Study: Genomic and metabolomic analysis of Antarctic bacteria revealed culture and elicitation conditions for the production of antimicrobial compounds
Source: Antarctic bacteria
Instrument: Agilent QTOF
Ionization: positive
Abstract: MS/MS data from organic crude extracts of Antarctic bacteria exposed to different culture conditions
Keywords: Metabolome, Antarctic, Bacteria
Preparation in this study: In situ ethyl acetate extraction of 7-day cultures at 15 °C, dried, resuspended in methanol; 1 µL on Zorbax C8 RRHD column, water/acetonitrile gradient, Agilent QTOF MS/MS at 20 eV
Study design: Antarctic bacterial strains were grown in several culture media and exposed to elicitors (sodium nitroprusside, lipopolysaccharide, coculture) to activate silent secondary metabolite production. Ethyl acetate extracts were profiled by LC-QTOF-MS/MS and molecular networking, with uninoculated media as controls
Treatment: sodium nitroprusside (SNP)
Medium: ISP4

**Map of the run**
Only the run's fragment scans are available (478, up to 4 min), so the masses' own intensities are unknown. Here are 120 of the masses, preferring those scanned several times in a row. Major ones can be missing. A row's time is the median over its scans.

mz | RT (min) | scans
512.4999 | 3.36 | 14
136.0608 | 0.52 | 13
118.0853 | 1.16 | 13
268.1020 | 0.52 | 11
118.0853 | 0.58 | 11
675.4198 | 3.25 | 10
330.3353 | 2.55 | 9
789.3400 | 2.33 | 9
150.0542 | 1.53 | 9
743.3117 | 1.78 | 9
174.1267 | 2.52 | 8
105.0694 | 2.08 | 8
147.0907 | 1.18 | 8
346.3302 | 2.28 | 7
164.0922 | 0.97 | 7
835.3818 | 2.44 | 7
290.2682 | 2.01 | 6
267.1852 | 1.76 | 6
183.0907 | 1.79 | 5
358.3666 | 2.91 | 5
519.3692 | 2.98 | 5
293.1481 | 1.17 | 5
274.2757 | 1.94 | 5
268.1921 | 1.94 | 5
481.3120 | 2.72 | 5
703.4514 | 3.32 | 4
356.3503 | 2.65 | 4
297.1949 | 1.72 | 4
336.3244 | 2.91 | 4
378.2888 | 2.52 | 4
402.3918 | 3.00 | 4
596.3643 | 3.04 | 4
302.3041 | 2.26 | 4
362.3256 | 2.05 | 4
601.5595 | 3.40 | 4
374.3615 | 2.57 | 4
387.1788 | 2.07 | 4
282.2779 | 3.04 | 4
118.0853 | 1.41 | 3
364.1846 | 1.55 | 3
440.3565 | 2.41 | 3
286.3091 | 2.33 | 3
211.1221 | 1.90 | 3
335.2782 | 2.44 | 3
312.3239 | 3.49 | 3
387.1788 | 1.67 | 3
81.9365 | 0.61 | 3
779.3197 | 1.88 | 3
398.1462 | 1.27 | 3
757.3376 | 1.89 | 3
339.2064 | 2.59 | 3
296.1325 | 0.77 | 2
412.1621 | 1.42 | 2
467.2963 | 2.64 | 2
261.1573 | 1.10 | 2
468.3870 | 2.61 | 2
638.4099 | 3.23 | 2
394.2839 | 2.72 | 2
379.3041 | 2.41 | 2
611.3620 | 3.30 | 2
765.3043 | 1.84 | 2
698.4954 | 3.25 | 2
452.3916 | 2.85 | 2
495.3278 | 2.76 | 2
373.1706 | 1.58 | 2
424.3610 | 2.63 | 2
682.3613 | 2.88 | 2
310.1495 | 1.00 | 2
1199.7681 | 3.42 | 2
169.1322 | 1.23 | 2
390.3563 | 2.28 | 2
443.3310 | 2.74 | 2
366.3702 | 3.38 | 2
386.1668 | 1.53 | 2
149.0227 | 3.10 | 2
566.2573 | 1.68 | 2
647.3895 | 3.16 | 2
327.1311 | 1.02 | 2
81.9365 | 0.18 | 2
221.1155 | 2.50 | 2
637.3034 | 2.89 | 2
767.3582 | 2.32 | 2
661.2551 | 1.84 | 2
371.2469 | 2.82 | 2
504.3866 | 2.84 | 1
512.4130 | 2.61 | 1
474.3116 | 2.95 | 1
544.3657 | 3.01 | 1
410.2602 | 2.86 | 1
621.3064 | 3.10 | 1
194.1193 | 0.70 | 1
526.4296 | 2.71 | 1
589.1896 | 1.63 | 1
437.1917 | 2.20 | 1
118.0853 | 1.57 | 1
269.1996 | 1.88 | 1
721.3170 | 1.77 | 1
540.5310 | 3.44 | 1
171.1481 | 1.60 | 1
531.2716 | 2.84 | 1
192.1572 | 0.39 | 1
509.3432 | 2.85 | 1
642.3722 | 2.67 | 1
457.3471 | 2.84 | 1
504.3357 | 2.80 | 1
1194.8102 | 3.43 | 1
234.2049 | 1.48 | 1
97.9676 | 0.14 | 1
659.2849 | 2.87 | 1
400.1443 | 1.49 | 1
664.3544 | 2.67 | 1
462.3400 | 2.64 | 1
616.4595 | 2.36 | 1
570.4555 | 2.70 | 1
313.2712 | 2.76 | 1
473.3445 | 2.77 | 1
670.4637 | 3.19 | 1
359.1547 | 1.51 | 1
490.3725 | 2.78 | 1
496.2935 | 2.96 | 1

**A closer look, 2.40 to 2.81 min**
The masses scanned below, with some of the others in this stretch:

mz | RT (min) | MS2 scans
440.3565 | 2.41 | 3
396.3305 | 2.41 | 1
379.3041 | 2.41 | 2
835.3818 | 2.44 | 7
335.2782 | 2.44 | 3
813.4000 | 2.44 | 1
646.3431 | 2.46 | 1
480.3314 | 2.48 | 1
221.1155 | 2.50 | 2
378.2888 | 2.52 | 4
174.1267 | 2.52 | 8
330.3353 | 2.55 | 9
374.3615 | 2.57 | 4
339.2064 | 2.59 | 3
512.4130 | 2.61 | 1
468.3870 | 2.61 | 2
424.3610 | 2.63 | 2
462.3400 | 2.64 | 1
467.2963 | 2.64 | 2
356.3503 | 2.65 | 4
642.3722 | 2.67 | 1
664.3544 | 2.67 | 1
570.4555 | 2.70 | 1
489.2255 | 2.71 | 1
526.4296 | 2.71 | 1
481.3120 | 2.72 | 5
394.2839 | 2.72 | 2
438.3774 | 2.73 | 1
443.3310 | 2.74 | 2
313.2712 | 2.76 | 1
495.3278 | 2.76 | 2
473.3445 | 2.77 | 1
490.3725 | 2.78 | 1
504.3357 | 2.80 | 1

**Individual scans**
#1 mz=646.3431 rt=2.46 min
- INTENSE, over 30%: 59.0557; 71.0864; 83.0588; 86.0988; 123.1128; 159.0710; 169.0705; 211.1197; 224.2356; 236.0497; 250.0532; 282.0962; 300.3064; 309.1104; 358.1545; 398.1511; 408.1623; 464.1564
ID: By mass alone: 71.0864 C5H11+.

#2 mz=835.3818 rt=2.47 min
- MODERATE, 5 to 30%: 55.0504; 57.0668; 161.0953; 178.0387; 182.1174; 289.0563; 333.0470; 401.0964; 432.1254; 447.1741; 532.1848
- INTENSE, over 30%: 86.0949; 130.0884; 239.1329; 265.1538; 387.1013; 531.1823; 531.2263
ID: By mass alone: 86.0949 C5H12N+.

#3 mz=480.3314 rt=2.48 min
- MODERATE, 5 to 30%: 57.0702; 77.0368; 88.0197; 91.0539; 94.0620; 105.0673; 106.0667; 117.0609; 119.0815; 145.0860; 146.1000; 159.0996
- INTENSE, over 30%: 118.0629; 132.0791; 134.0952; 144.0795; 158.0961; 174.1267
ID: By mass alone: 158.0961 C11H12N+, 57.0702 C4H9+.

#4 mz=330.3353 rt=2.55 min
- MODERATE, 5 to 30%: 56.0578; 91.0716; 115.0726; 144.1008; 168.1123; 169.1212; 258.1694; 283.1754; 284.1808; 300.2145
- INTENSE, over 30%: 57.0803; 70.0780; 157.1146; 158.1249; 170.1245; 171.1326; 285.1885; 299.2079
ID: Tentative composition C20H44NO2+. A better scan would help confirm this. Much of the strong signal is not assigned to this ion.

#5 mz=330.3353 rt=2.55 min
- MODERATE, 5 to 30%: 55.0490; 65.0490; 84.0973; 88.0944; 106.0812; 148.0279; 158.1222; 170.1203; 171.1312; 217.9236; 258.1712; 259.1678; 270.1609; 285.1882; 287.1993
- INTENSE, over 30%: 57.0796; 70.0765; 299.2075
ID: Tentative composition C20H44NO2+. A better scan would help confirm this. Much of the strong signal is not assigned to this ion.

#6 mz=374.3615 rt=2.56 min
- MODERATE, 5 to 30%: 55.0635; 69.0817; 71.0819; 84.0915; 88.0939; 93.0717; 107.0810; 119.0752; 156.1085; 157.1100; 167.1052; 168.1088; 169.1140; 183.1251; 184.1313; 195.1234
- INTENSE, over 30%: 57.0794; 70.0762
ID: Tentative composition C22H48NO3+. Another ion of the same compound would help confirm this. Much of the strong signal is not assigned to this ion.

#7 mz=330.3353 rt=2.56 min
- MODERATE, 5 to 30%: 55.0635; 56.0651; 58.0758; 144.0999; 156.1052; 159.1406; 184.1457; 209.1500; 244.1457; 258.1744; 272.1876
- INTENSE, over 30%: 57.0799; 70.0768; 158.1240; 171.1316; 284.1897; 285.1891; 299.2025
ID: Tentative composition C20H44NO2+. A better scan would help confirm this. Much of the strong signal is not assigned to this ion.

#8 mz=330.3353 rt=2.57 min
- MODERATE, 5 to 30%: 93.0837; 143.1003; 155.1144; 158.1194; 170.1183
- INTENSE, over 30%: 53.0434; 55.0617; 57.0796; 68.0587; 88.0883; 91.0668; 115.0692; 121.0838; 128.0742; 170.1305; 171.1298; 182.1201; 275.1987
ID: Tentative composition C20H44NO2+. Much of the strong signal is not assigned to this ion.

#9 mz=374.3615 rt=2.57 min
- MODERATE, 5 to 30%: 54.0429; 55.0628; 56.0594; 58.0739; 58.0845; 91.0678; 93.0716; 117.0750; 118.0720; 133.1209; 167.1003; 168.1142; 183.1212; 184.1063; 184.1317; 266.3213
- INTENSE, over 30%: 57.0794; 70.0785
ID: Tentative composition C22H48NO3+. Another ion of the same compound would help confirm this. Much of the strong signal is not assigned to this ion.

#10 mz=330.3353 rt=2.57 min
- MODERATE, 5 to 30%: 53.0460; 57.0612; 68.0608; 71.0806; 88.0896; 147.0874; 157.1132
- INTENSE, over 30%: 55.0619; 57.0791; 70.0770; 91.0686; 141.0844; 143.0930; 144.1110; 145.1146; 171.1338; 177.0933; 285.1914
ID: Tentative composition C20H44NO2+. Much of the strong signal is not assigned to this ion.

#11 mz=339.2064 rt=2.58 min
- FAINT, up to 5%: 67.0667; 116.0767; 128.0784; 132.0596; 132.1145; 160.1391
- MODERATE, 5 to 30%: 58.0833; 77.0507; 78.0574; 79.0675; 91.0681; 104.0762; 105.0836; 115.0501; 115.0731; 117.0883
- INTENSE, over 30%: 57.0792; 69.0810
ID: Tentative composition C21H27N2O2+. A better scan would help confirm this. Much of the strong signal is not assigned to this ion.

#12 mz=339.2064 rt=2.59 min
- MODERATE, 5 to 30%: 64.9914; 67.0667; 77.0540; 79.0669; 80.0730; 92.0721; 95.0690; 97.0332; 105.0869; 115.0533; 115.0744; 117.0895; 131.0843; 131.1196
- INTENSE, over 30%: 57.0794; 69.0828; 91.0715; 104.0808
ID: Tentative composition C21H27N2O2+. A better scan would help confirm this. Much of the strong signal is not assigned to this ion.

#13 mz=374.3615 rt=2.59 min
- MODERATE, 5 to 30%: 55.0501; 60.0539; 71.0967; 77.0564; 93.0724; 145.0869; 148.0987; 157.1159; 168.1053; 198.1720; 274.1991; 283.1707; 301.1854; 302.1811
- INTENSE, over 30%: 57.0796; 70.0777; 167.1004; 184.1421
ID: Ion formula C22H48NO3+; adduct and structure open. Another ion of the same compound would help confirm this. Much of the strong signal is not assigned to this ion.

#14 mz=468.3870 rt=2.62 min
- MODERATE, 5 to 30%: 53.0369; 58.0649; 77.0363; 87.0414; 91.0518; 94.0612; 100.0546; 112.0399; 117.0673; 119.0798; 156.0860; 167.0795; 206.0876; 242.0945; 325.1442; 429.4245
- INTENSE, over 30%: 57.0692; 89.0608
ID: [M+NH4]+ of C24H50O7; a weak lead is Hexaethylene glycol monododecyl ether, CCCCCCCCCCCCOCCOCCOCCOCCOCCOCCO or something close to it. A better scan would help confirm this.
Peak formulas, by exact mass: 53.0369 C4H5+; 57.0692 C4H9+

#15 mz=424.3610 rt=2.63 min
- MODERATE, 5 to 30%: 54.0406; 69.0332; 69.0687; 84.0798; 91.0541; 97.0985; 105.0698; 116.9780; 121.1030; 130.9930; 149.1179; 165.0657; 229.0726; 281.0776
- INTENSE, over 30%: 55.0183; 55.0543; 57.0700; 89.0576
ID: [M+NH4]+ of C22H46O6; a weak lead is Laureth-5, CCCCCCCCCCCCOCCOCCOCCOCCOCCO or something close to it. Likely class: Organooxygen compounds. A better scan would help confirm this.
Peak formulas, by exact mass: 55.0183 C3H3O+; 55.0543 C4H7+; 57.0700 C4H9+; 69.0332 C4H5O+; 69.0687 C5H9+; 91.0541 C7H7+; 105.0698 C8H9+; 149.1179 C7H17O3+

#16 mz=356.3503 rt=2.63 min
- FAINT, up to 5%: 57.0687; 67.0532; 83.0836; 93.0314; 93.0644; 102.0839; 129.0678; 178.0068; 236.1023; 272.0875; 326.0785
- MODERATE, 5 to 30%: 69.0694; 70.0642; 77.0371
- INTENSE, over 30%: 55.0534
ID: [M+H]+ of C22H45NO2; probably n-oleyldiethanolamine, CCCCCCCCC=CCCCCCCCCN(CCO)CCO or a near isomer.
Peak formulas, by exact mass: 55.0534 C4H7+; 69.0694 C5H9+; 70.0642 C4H8N+; 77.0371 C6H5+

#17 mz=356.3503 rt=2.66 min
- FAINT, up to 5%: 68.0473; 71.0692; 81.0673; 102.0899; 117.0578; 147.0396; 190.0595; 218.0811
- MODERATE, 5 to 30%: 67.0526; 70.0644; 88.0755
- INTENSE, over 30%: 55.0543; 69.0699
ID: [M+H]+ of C22H45NO2; probably n-oleyldiethanolamine, CCCCCCCCC=CCCCCCCCCN(CCO)CCO or a near isomer.
Peak formulas, by exact mass: 55.0543 C4H7+; 67.0526 C5H7+; 69.0699 C5H9+; 70.0644 C4H8N+; 88.0755 C4H10NO+

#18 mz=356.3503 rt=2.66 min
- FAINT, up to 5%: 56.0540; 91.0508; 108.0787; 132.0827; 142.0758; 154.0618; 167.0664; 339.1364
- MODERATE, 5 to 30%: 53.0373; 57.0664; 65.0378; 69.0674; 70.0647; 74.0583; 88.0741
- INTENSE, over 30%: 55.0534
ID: [M+H]+ of C22H45NO2; probably n-oleyldiethanolamine, CCCCCCCCC=CCCCCCCCCN(CCO)CCO or a near isomer.
Peak formulas, by exact mass: 53.0373 C4H5+; 55.0534 C4H7+; 65.0378 C5H5+; 70.0647 C4H8N+; 74.0583 C3H8NO+; 88.0741 C4H10NO+

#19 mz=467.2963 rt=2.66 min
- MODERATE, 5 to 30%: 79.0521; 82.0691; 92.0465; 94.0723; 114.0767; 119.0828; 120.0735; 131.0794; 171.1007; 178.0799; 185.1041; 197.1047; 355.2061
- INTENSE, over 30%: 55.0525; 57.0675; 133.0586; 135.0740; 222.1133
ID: By mass alone: 131.0794 C5H11N2O2+, 55.0525 C4H7+.

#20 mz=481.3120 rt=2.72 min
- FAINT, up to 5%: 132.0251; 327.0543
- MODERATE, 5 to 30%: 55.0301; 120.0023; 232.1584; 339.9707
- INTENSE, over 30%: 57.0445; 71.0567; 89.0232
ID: Tentative composition C25H46NaO7+. Another ion of the same compound would help confirm this.

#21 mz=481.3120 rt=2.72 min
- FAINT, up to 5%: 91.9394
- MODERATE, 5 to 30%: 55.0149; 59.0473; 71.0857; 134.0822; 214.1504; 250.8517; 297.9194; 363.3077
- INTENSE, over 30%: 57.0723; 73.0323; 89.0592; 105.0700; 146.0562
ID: By mass alone: 105.0700 C8H9+, 89.0592 C4H9O2+, 71.0857 C5H11+.

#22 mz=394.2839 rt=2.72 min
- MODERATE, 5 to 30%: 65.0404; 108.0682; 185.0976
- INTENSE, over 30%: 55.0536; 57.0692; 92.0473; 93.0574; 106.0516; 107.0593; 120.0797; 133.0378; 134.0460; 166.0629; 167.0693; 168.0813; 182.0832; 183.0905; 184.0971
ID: By mass alone: 57.0692 C4H9+, 55.0536 C4H7+.

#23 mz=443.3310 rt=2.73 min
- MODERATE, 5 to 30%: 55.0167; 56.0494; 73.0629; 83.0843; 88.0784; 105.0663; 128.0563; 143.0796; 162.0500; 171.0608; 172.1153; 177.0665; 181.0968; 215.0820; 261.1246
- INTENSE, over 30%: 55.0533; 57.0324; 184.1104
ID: Ion C23H48NaO6+, likely [M+Na]+ of C23H48O6; structure open. Another ion of the same compound would help confirm this.
Peak formulas, by exact mass: 55.0533 C4H7+; 57.0324 C3H5O+; 73.0629 C4H9O+; 83.0843 C6H11+; 171.0608 C6H12NaO4+

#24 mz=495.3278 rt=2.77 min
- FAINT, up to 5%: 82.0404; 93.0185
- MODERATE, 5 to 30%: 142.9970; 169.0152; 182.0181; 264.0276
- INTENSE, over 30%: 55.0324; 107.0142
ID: Tentative composition C28H47O7+. A better scan would help confirm this. Much of the strong signal is not assigned to this ion.

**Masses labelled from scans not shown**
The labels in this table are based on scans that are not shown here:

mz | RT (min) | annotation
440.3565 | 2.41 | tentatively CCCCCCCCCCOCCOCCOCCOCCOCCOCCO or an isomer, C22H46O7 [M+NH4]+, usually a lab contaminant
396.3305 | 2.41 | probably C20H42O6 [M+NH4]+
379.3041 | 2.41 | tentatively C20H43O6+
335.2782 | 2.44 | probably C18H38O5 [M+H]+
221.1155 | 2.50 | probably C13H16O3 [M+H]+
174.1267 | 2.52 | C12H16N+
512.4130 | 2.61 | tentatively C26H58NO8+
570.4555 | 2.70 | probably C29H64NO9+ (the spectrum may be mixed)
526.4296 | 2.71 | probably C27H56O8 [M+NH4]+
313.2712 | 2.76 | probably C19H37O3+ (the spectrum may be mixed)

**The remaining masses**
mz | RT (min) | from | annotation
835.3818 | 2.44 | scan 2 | unassigned
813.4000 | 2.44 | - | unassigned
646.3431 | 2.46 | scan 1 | unassigned
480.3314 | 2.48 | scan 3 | unassigned
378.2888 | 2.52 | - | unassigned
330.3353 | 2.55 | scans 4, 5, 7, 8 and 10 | tentatively C20H44NO2+ (the spectrum may be mixed)
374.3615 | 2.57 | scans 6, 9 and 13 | tentatively C22H48NO3+ (the spectrum may be mixed)
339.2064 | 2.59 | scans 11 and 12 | tentatively C21H27N2O2+ (the spectrum may be mixed)
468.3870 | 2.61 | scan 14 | tentatively Hexaethylene glycol monododecyl ether or an isomer, C24H50O7 [M+NH4]+, usually a lab contaminant
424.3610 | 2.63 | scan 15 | tentatively Laureth-5 or an isomer, C22H46O6 [M+NH4]+, usually a lab contaminant
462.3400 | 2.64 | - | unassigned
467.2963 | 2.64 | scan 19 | unassigned
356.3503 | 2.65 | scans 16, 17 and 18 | likely n-oleyldiethanolamine or an isomer, C22H45NO2 [M+H]+, usually a lab contaminant
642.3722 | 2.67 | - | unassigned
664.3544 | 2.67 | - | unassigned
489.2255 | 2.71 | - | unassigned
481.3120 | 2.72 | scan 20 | tentatively C25H46NaO7+
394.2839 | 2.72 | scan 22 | unassigned
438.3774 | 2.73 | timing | probably [M+NH4]+ of the molecule that gives 443.3310 (C23H48O6)
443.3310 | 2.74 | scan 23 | probably C23H48O6 [M+Na]+
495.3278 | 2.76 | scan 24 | tentatively C28H47O7+ (the spectrum may be mixed)
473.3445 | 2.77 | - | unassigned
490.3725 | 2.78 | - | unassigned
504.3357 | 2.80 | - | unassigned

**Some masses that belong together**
- At 2.74 min, 2 masses probably come from one molecule, C23H48O6: 443.3310 [M+Na]+ and 438.3774 [M+NH4]+.